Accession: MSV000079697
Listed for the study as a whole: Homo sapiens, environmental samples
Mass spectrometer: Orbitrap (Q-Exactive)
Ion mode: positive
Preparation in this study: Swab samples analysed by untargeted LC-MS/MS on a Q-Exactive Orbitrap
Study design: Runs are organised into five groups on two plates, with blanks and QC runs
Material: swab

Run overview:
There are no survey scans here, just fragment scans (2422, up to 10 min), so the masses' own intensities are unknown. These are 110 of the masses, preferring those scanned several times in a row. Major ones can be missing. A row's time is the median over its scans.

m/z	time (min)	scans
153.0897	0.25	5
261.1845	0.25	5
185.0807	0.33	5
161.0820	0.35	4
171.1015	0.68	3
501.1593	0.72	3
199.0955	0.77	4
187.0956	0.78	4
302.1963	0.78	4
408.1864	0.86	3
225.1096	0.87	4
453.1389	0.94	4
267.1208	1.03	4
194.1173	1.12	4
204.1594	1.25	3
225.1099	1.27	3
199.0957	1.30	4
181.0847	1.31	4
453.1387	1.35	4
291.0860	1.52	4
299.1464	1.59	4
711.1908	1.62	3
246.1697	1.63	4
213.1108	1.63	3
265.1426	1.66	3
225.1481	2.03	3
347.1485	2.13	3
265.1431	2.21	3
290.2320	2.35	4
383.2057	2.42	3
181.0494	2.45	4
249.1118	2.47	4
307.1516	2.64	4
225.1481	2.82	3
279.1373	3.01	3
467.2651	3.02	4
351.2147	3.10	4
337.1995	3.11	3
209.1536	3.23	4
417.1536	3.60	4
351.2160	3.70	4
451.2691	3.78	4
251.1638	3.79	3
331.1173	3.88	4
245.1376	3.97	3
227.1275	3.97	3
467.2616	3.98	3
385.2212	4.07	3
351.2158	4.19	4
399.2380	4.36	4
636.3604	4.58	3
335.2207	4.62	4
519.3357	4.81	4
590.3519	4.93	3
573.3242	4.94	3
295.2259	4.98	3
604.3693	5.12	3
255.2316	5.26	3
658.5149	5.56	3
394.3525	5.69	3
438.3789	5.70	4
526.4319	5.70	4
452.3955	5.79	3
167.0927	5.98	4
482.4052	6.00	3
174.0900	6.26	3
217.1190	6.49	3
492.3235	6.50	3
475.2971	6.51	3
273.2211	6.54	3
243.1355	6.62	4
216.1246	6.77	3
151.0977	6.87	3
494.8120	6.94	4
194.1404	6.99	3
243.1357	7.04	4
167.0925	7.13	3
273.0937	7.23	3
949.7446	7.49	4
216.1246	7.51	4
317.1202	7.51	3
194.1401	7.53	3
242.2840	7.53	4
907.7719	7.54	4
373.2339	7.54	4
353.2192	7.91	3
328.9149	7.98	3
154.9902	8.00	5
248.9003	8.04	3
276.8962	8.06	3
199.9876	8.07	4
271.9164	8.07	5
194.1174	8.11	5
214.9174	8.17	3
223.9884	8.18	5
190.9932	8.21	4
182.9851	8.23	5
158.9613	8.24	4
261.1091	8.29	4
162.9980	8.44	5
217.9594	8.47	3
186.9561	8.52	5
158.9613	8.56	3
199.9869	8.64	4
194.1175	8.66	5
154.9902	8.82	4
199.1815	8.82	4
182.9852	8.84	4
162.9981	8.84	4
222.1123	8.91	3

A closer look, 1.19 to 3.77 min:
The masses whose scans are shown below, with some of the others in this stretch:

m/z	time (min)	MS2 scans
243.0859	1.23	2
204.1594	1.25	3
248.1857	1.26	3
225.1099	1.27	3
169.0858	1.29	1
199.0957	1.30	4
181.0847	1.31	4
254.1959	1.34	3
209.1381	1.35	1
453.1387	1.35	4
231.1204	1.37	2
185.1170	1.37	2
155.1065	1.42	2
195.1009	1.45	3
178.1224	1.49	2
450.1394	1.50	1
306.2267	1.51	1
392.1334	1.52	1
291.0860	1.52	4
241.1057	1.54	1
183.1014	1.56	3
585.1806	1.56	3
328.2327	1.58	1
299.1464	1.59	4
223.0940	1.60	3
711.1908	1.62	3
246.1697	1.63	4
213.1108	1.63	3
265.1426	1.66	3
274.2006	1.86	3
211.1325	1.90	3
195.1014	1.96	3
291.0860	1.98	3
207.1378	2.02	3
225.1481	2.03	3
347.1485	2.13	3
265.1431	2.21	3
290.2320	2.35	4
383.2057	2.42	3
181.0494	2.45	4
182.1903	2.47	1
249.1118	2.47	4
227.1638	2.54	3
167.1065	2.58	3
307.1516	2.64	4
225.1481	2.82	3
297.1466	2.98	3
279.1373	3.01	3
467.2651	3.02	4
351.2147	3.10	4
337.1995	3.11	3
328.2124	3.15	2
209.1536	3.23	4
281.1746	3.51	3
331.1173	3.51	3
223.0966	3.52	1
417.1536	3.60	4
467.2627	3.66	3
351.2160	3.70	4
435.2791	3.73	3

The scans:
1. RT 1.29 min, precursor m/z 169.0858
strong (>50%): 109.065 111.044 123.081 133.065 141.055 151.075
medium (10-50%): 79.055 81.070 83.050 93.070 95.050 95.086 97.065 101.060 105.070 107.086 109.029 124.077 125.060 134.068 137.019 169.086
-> The ion is C9H13O3+.
Assigned peaks: 79.055 C6H7+ loss of C3H6O3; 81.070 C6H9+ loss of C3H4O3; 83.050 C5H7O+ loss of C4H6O2; 93.070 C7H9+ loss of C2H4O3; 95.050 C6H7O+ loss of C3H6O2; 95.086 C7H11+ loss of C2H2O3; 97.065 C6H9O+ loss of C3H4O2; 101.060 C5H9O2+ loss of C4H4O; 105.070 C8H9+ loss of CH2O2 + H2O; 107.086 C8H11+ loss of CH2O3; 109.029 C6H5O2+ loss of C3H8O; 109.065 C7H9O+ loss of C2H4O2; 111.044 C6H7O2+ loss of C3H6O; 125.060 C7H9O2+ loss of C2H4O; 133.065 C9H9O+ loss of 2 H2O; 141.055 C7H9O3+ loss of C2H4; 151.075 C9H11O2+ loss of H2O; 169.086 C9H13O3+ (precursor)

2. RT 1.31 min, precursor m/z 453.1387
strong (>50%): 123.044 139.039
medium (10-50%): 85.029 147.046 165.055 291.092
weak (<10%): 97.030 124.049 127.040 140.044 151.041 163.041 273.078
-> Ion C21H25O11+, likely [M+H]+ of C21H24O11; structure open.
Assigned peaks: 85.029 C4H5O2+; 123.044 C7H7O2+; 139.039 C7H7O3+; 165.055 C9H9O3+
Ranked candidates for C21H24O11 [M+H]+: Catechin 7-O-glucopyranoside, OCC1OC(Oc2cc(O)c3c(c2)OC(c2ccc(O)c(O)c2)C(O)C3)C(O)C(O)C1O (0.50); Catechin-5-O-glucoside, OCC1OC(Oc2cc(O)cc3c2CC(O)C(c2ccc(O)c(O)c2)O3)C(O)C(O)C1O (0.17); Catechin 4'-O-glucopyranoside, OCC1OC(Oc2ccc(C3Oc4cc(O)cc(O)c4CC3O)cc2O)C(O)C(O)C1O (0.07); Catechin 3'-glucoside, OCC1OC(Oc2cc(C3Oc4cc(O)cc(O)c4CC3O)ccc2O)C(O)C(O)C1O (0.05); none of these (0.21)

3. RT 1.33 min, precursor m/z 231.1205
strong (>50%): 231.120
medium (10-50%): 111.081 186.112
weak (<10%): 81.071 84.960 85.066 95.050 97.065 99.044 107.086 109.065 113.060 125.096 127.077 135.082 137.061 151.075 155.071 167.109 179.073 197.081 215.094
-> Ion C9H20NaO5+, likely [M+Na]+ of C9H20O5; structure open. Another ion of the same compound would help confirm this.
Assigned peaks: 95.050 C6H7O+; 97.065 C6H9O+; 99.044 C5H7O2+; 107.086 C8H11+; 109.065 C7H9O+; 111.081 C7H11O+; 113.060 C6H9O2+; 231.120 C9H20NaO5+ (precursor)

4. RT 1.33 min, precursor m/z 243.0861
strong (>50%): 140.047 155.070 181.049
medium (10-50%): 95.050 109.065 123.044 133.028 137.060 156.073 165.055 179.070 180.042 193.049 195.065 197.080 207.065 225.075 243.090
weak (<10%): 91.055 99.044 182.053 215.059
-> Ion C11H15O6+, likely [M+H]+ of C11H14O6; structure open.
Assigned peaks: 91.055 C7H7+; 95.050 C6H7O+; 99.044 C5H7O2+; 109.065 C7H9O+; 123.044 C7H7O2+; 133.028 C8H5O2+; 137.060 C8H9O2+; 140.047 C7H8O3+•; 155.070 C8H11O3+ loss of C3H4O3; 165.055 C9H9O3+ loss of C2H6O3; 179.070 C10H11O3+ loss of CH2O2 + H2O; 180.042 C9H8O4+•; 181.049 C9H9O4+ loss of C2H6O2; 193.049 C10H9O4+; 195.065 C10H11O4+ loss of CH4O2; 197.080 C10H13O4+ loss of CH2O2; 207.065 C11H11O4+ loss of 2 H2O; 225.075 C11H13O5+ loss of H2O; 243.090 C11H15O6+ (precursor)
Ranked candidates for C11H14O6 [M+H]+: 2,3-dihydroxy-1-(4-hydroxy-3,5-dimethoxyphenyl)propan-1-one, COc1cc(C(=O)C(O)CO)cc(OC)c1O (0.48); methyl 2-hydroxy-2-(4-hydroxy-3,5-dimethoxyphenyl)acetate, COC(=O)C(O)c1cc(OC)c(O)c(OC)c1 (0.04); none of these (0.48)

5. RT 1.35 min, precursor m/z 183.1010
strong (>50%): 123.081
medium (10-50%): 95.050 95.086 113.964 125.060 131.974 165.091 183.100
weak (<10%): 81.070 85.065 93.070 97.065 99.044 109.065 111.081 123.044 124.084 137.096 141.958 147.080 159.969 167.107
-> The ion is C10H15O3+.
Assigned peaks: 81.070 C6H9+; 85.065 C5H9O+ loss of C5H6O2; 93.070 C7H9+ loss of C3H6O3; 95.050 C6H7O+ loss of C4H8O2; 95.086 C7H11+ loss of C3H4O3; 97.065 C6H9O+ loss of C4H6O2; 99.044 C5H7O2+ loss of C5H8O; 109.065 C7H9O+ loss of C3H6O2; 111.081 C7H11O+ loss of C3H4O2; 123.044 C7H7O2+ loss of C3H8O; 125.060 C7H9O2+ loss of C3H6O; 137.096 C9H13O+ loss of CH2O2; 147.080 C10H11O+ loss of 2 H2O; 165.091 C10H13O2+ loss of H2O; 183.100 C10H15O3+ (precursor)

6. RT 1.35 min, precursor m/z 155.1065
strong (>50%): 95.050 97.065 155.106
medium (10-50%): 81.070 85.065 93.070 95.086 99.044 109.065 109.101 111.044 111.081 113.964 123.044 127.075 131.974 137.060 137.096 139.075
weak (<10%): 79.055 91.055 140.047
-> Ion C9H15O2+, likely [M+H]+ of C9H14O2; structure open.
Assigned peaks: 79.055 C6H7+ loss of C3H8O2; 81.070 C6H9+ loss of C3H6O2; 85.065 C5H9O+ loss of C4H6O; 91.055 C7H7+; 93.070 C7H9+ loss of C2H6O2; 95.050 C6H7O+ loss of C3H8O; 95.086 C7H11+ loss of C2H4O2; 97.065 C6H9O+ loss of C3H6O; 99.044 C5H7O2+ loss of C4H8; 109.065 C7H9O+ loss of C2H6O; 109.101 C8H13+ loss of CH2O2; 111.044 C6H7O2+ loss of C3H8; 111.081 C7H11O+ loss of C2H4O; 127.075 C7H11O2+ loss of C2H4; 137.096 C9H13O+ loss of H2O; 139.075 C8H11O2+ loss of CH4; 155.106 C9H15O2+ (precursor)

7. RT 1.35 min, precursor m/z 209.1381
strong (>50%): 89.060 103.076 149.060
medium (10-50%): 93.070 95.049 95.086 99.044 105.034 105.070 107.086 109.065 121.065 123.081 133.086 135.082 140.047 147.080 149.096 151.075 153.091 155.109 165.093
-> Elutes with scan 3, and together they fit one molecule, C9H20O5, as [M+Na]+ there and [M+H]+ here. [M+H]+ of C9H20O5; best candidate, uncertain: COCCOCCOCCOCCO.
Assigned peaks: 89.060 C4H9O2+; 93.070 C7H9+; 95.049 C6H7O+; 95.086 C7H11+; 99.044 C5H7O2+; 103.076 C5H11O2+; 105.070 C8H9+; 107.086 C8H11+; 109.065 C7H9O+; 121.065 C8H9O+
Ranked candidates for C9H20O5 [M+H]+: COCCOCCOCCOCCO (0.54); none of these (0.46)

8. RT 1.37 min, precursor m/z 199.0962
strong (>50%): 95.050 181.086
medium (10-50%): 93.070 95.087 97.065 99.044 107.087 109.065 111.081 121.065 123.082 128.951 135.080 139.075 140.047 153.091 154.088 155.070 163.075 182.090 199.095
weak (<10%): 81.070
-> The ion is C10H15O4+.
Assigned peaks: 81.070 C6H9+; 93.070 C7H9+; 95.050 C6H7O+; 97.065 C6H9O+; 99.044 C5H7O2+; 109.065 C7H9O+ loss of C3H6O3; 111.081 C7H11O+ loss of C3H4O3; 121.065 C8H9O+ loss of C2H6O3; 139.075 C8H11O2+ loss of C2H4O2; 140.047 C7H8O3+•; 155.070 C8H11O3+ loss of C2H4O; 163.075 C10H11O2+ loss of 2 H2O; 181.086 C10H13O3+ loss of H2O; 199.095 C10H15O4+ (precursor)

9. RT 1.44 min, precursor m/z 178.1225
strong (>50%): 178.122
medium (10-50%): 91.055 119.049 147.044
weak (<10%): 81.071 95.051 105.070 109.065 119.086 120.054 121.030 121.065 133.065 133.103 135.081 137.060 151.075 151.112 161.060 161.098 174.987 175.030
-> The ion is C11H16NO+.
Assigned peaks: 91.055 C7H7+ loss of C4H9NO; 105.070 C8H9+ loss of C3H7NO; 109.065 C7H9O+ loss of C4H7N; 119.049 C8H7O+ loss of C3H9N; 119.086 C9H11+ loss of C2H5NO; 121.065 C8H9O+ loss of C3H7N; 133.065 C9H9O+ loss of C2H7N; 151.112 C10H15O+ loss of HCN; 178.122 C11H16NO+ (precursor)

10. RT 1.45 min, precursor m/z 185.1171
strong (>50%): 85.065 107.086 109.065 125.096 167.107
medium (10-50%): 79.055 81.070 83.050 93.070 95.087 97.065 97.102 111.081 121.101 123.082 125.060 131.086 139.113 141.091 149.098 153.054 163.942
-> The ion is C10H17O3+.
Assigned peaks: 79.055 C6H7+; 81.070 C6H9+; 83.050 C5H7O+; 85.065 C5H9O+; 93.070 C7H9+ loss of C3H8O3; 97.065 C6H9O+ loss of C4H8O2; 97.102 C7H13+ loss of C3H4O3; 107.086 C8H11+ loss of C2H6O3; 109.065 C7H9O+ loss of C3H8O2; 111.081 C7H11O+ loss of C3H6O2; 125.060 C7H9O2+ loss of C3H8O; 131.086 C10H11+ loss of 3 H2O; 141.091 C8H13O2+ loss of C2H4O; 167.107 C10H15O2+ loss of H2O

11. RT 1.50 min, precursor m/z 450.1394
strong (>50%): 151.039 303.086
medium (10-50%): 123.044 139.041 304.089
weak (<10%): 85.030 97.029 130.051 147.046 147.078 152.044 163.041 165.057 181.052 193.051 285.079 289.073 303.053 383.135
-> Ion formula probably C21H24NO10+.
Assigned peaks: 85.030 C4H5O2+; 123.044 C7H7O2+; 151.039 C8H7O3+; 303.086 C16H15O6+

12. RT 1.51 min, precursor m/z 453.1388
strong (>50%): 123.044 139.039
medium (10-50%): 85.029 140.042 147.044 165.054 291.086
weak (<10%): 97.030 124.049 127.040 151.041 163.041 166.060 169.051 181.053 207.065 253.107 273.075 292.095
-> [M+H]+ of C21H24O11; a weak lead is Catechin 7-O-glucopyranoside, OCC1OC(Oc2cc(O)c3c(c2)OC(c2ccc(O)c(O)c2)C(O)C3)C(O)C(O)C1O or something close to it. Class: Flavonoids.
Assigned peaks: 85.029 C4H5O2+; 123.044 C7H7O2+; 139.039 C7H7O3+; 147.044 C9H7O2+; 165.054 C9H9O3+; 207.065 C11H11O4+; 291.086 C15H15O6+

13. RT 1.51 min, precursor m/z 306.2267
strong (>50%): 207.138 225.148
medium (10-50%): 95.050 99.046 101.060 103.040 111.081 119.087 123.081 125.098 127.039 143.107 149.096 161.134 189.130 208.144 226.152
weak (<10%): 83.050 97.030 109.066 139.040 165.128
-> Tentative formulas, best first: C15H32NO5+ 0.64. If C15H32NO5+: peaks explained: 225.148 C13H21O3+, 207.138 C13H19O2+, 165.128 C11H17O+, 143.107 C8H15O2+, 139.040 C7H7O3+, 127.039 C6H7O3+, 111.081 C7H11O+, 109.066 C7H9O+, 101.060 C5H9O2+, 83.050 C5H7O+.

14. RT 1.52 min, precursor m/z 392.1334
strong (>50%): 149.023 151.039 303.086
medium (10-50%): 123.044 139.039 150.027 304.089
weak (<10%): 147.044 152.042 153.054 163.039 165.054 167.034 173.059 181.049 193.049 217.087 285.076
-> Ion C19H22NO8+, likely [M+NH4]+ of C19H18O8; structure open.
Assigned peaks: 123.044 C7H7O2+; 139.039 C7H7O3+; 147.044 C9H7O2+; 149.023 C8H5O3+; 151.039 C8H7O3+; 163.039 C9H7O3+; 165.054 C9H9O3+; 167.034 C8H7O4+; 181.049 C9H9O4+; 193.049 C10H9O4+; 285.076 C16H13O5+; 303.086 C16H15O6+ loss of C3H7NO2

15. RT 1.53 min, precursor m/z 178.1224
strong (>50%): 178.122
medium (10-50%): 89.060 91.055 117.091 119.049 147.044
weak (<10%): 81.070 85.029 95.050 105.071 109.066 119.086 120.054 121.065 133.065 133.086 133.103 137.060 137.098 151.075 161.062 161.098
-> The ion is C11H16NO+.

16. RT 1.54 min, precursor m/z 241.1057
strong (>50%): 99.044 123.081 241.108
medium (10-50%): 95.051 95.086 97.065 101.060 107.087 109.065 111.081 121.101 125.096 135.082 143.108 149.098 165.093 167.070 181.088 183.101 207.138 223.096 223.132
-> Ion formula probably C12H17O5+.
Assigned peaks: 95.086 C7H11+; 97.065 C6H9O+; 99.044 C5H7O2+; 101.060 C5H9O2+; 109.065 C7H9O+; 111.081 C7H11O+; 167.070 C9H11O3+ loss of C3H6O2; 183.101 C10H15O3+ loss of C2H2O2; 223.096 C12H15O4+ loss of H2O; 241.108 C12H17O5+ (precursor)

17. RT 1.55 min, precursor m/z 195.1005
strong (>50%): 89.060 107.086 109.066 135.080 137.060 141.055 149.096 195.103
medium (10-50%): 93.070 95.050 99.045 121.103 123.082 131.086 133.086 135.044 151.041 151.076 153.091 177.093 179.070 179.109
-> Ion formula probably C11H15O3+. This scan alone may not settle the call.
Assigned peaks: 93.070 C7H9+; 95.050 C6H7O+; 99.045 C5H7O2+ loss of C6H8O; 107.086 C8H11+ loss of C3H4O3; 131.086 C10H11+ loss of CH2O2 + H2O; 135.044 C8H7O2+ loss of C3H8O; 137.060 C8H9O2+ loss of C3H6O; 141.055 C7H9O3+ loss of C4H6; 151.076 C9H11O2+ loss of C2H4O; 179.070 C10H11O3+ loss of CH4; 195.103 C11H15O3+ (precursor)

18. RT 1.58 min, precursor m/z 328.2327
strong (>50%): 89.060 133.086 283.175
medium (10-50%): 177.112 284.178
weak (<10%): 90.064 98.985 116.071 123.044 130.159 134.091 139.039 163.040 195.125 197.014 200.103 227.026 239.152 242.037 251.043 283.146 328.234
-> [M+NH4]+ of C14H30O7; best candidate, uncertain: CCOCCOCCOCCOCCOCCOCCO. Class: Organooxygen compounds.
Assigned peaks: 89.060 C4H9O2+; 123.044 C7H7O2+; 139.039 C7H7O3+; 177.112 C8H17O4+; 283.175 C12H27O7+ loss of C2H7N; 328.234 C14H34NO7+ (precursor)
Ranked candidates for C14H30O7 [M+NH4]+: CCOCCOCCOCCOCCOCCOCCO (0.60); none of these (0.40)

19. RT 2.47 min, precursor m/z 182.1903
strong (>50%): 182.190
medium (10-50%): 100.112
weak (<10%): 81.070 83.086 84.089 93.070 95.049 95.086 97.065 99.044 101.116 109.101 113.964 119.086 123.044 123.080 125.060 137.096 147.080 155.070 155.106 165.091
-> The ion is C12H24N+.
Assigned peaks: 81.070 C6H9+; 83.086 C6H11+ loss of C6H13N; 93.070 C7H9+; 95.086 C7H11+ loss of C5H13N; 100.112 C6H14N+ loss of C6H10; 182.190 C12H24N+ (precursor)

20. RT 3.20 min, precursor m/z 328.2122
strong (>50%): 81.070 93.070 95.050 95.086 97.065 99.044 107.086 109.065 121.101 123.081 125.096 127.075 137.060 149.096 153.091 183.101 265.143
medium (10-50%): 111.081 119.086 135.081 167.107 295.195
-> The ion is C17H30NO5+. Another ion of the same compound would help confirm this.
Assigned peaks: 81.070 C6H9+; 93.070 C7H9+; 95.050 C6H7O+; 95.086 C7H11+; 97.065 C6H9O+; 99.044 C5H7O2+; 107.086 C8H11+; 109.065 C7H9O+; 111.081 C7H11O+; 119.086 C9H11+; 127.075 C7H11O2+; 137.060 C8H9O2+; 167.107 C10H15O2+; 183.101 C10H15O3+; 265.143 C15H21O4+

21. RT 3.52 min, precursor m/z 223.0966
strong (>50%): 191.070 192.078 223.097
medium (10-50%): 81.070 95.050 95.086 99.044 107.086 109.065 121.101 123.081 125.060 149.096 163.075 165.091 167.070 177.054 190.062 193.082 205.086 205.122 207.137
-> The ion is C12H15O4+.
Assigned peaks: 81.070 C6H9+; 95.050 C6H7O+; 95.086 C7H11+; 99.044 C5H7O2+; 107.086 C8H11+; 109.065 C7H9O+; 125.060 C7H9O2+ loss of C5H6O2; 163.075 C10H11O2+ loss of C2H4O2; 165.091 C10H13O2+ loss of C2H2O2; 167.070 C9H11O3+ loss of C3H4O; 177.054 C10H9O3+ loss of C2H6O; 190.062 C11H10O3+•; 191.070 C11H11O3+ loss of CH4O; 192.078 C11H12O3+•; 205.086 C12H13O3+ loss of H2O; 223.097 C12H15O4+ (precursor)
Ranked candidates for C12H14O4 [M+H]+: 3,4,5-trimethoxycinnamic aldehyde, COc1cc(C=CC=O)cc(OC)c1OC (0.08); 3-(2,4,5-Trimethoxyphenyl)-2-propenal, COc1cc(OC)c(OC)cc1C=CC=O (0.04); none of these (0.88)

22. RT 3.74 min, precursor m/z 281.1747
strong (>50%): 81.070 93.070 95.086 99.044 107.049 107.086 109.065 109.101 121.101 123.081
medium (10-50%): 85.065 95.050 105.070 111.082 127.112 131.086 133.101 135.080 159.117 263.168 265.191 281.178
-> The ion is C16H25O4+.
Assigned peaks: 81.070 C6H9+; 85.065 C5H9O+; 93.070 C7H9+; 95.050 C6H7O+; 95.086 C7H11+; 99.044 C5H7O2+; 105.070 C8H9+; 107.049 C7H7O+; 107.086 C8H11+; 109.065 C7H9O+; 109.101 C8H13+; 127.112 C8H15O+; 131.086 C10H11+; 159.117 C12H15+; 281.178 C16H25O4+ (precursor)

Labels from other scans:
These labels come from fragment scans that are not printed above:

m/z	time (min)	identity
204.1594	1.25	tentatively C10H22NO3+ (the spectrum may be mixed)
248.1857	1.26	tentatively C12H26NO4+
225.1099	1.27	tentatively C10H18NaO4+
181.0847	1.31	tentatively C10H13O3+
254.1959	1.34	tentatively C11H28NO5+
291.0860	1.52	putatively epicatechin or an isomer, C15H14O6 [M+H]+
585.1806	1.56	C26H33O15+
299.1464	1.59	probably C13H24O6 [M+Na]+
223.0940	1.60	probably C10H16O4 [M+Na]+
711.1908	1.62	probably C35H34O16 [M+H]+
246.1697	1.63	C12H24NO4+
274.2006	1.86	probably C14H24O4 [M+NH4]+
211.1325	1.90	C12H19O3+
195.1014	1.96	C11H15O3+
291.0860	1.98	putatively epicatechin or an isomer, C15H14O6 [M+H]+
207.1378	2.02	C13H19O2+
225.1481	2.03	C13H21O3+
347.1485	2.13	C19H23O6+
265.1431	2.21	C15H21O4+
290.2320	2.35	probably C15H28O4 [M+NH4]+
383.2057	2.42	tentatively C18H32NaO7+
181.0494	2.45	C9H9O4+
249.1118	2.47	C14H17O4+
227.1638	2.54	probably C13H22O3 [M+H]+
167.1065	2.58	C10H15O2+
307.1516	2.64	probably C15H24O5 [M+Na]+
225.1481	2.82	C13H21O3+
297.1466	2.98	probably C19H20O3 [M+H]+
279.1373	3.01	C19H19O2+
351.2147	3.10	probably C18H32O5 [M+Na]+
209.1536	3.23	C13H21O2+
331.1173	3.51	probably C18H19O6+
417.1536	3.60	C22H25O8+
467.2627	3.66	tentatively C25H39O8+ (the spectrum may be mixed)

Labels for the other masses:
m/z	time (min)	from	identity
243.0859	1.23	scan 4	probably C11H14O6 [M+H]+
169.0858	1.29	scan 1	C9H13O3+
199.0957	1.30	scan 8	C10H15O4+
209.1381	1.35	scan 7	tentatively COCCOCCOCCOCCO, C9H20O5 [M+H]+, usually a lab contaminant
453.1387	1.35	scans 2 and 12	tentatively Catechin 7-O-glucopyranoside or an isomer, C21H24O11 [M+H]+
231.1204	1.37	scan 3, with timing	probably [M+Na]+ of the molecule that gives 209.1381 (tentatively COCCOCCOCCOCCO), usually a lab contaminant
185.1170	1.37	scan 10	C10H17O3+
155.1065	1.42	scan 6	probably C9H14O2 [M+H]+
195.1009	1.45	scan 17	tentatively C11H15O3+
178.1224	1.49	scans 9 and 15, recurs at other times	C11H16NO+ (perhaps background, or a peak's tail)
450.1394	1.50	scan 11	tentatively C21H24NO10+
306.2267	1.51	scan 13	unknown
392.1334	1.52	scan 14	probably C19H18O8 [M+NH4]+
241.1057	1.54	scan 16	tentatively C12H17O5+
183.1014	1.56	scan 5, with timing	probably [M+H-H2O]+ of the molecule that gives 223.0940 (C10H16O4)
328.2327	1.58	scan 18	tentatively CCOCCOCCOCCOCCOCCOCCO, C14H30O7 [M+NH4]+, usually a lab contaminant
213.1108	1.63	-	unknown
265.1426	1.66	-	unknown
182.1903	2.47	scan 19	C12H24N+
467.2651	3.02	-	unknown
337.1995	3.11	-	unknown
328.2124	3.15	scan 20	probably C17H30NO5+
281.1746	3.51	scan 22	C16H25O4+
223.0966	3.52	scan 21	C12H15O4+
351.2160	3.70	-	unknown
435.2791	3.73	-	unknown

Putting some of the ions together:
- At 1.35 min, 2 masses probably come from one molecule, tentatively COCCOCCOCCOCCO (C9H20O5), usually a lab contaminant: 209.1381 [M+H]+ and 231.1204 [M+Na]+.
- At 1.60 min, 2 masses probably come from one molecule, C10H16O4: 223.0940 [M+Na]+ and 183.1014 [M+H-H2O]+.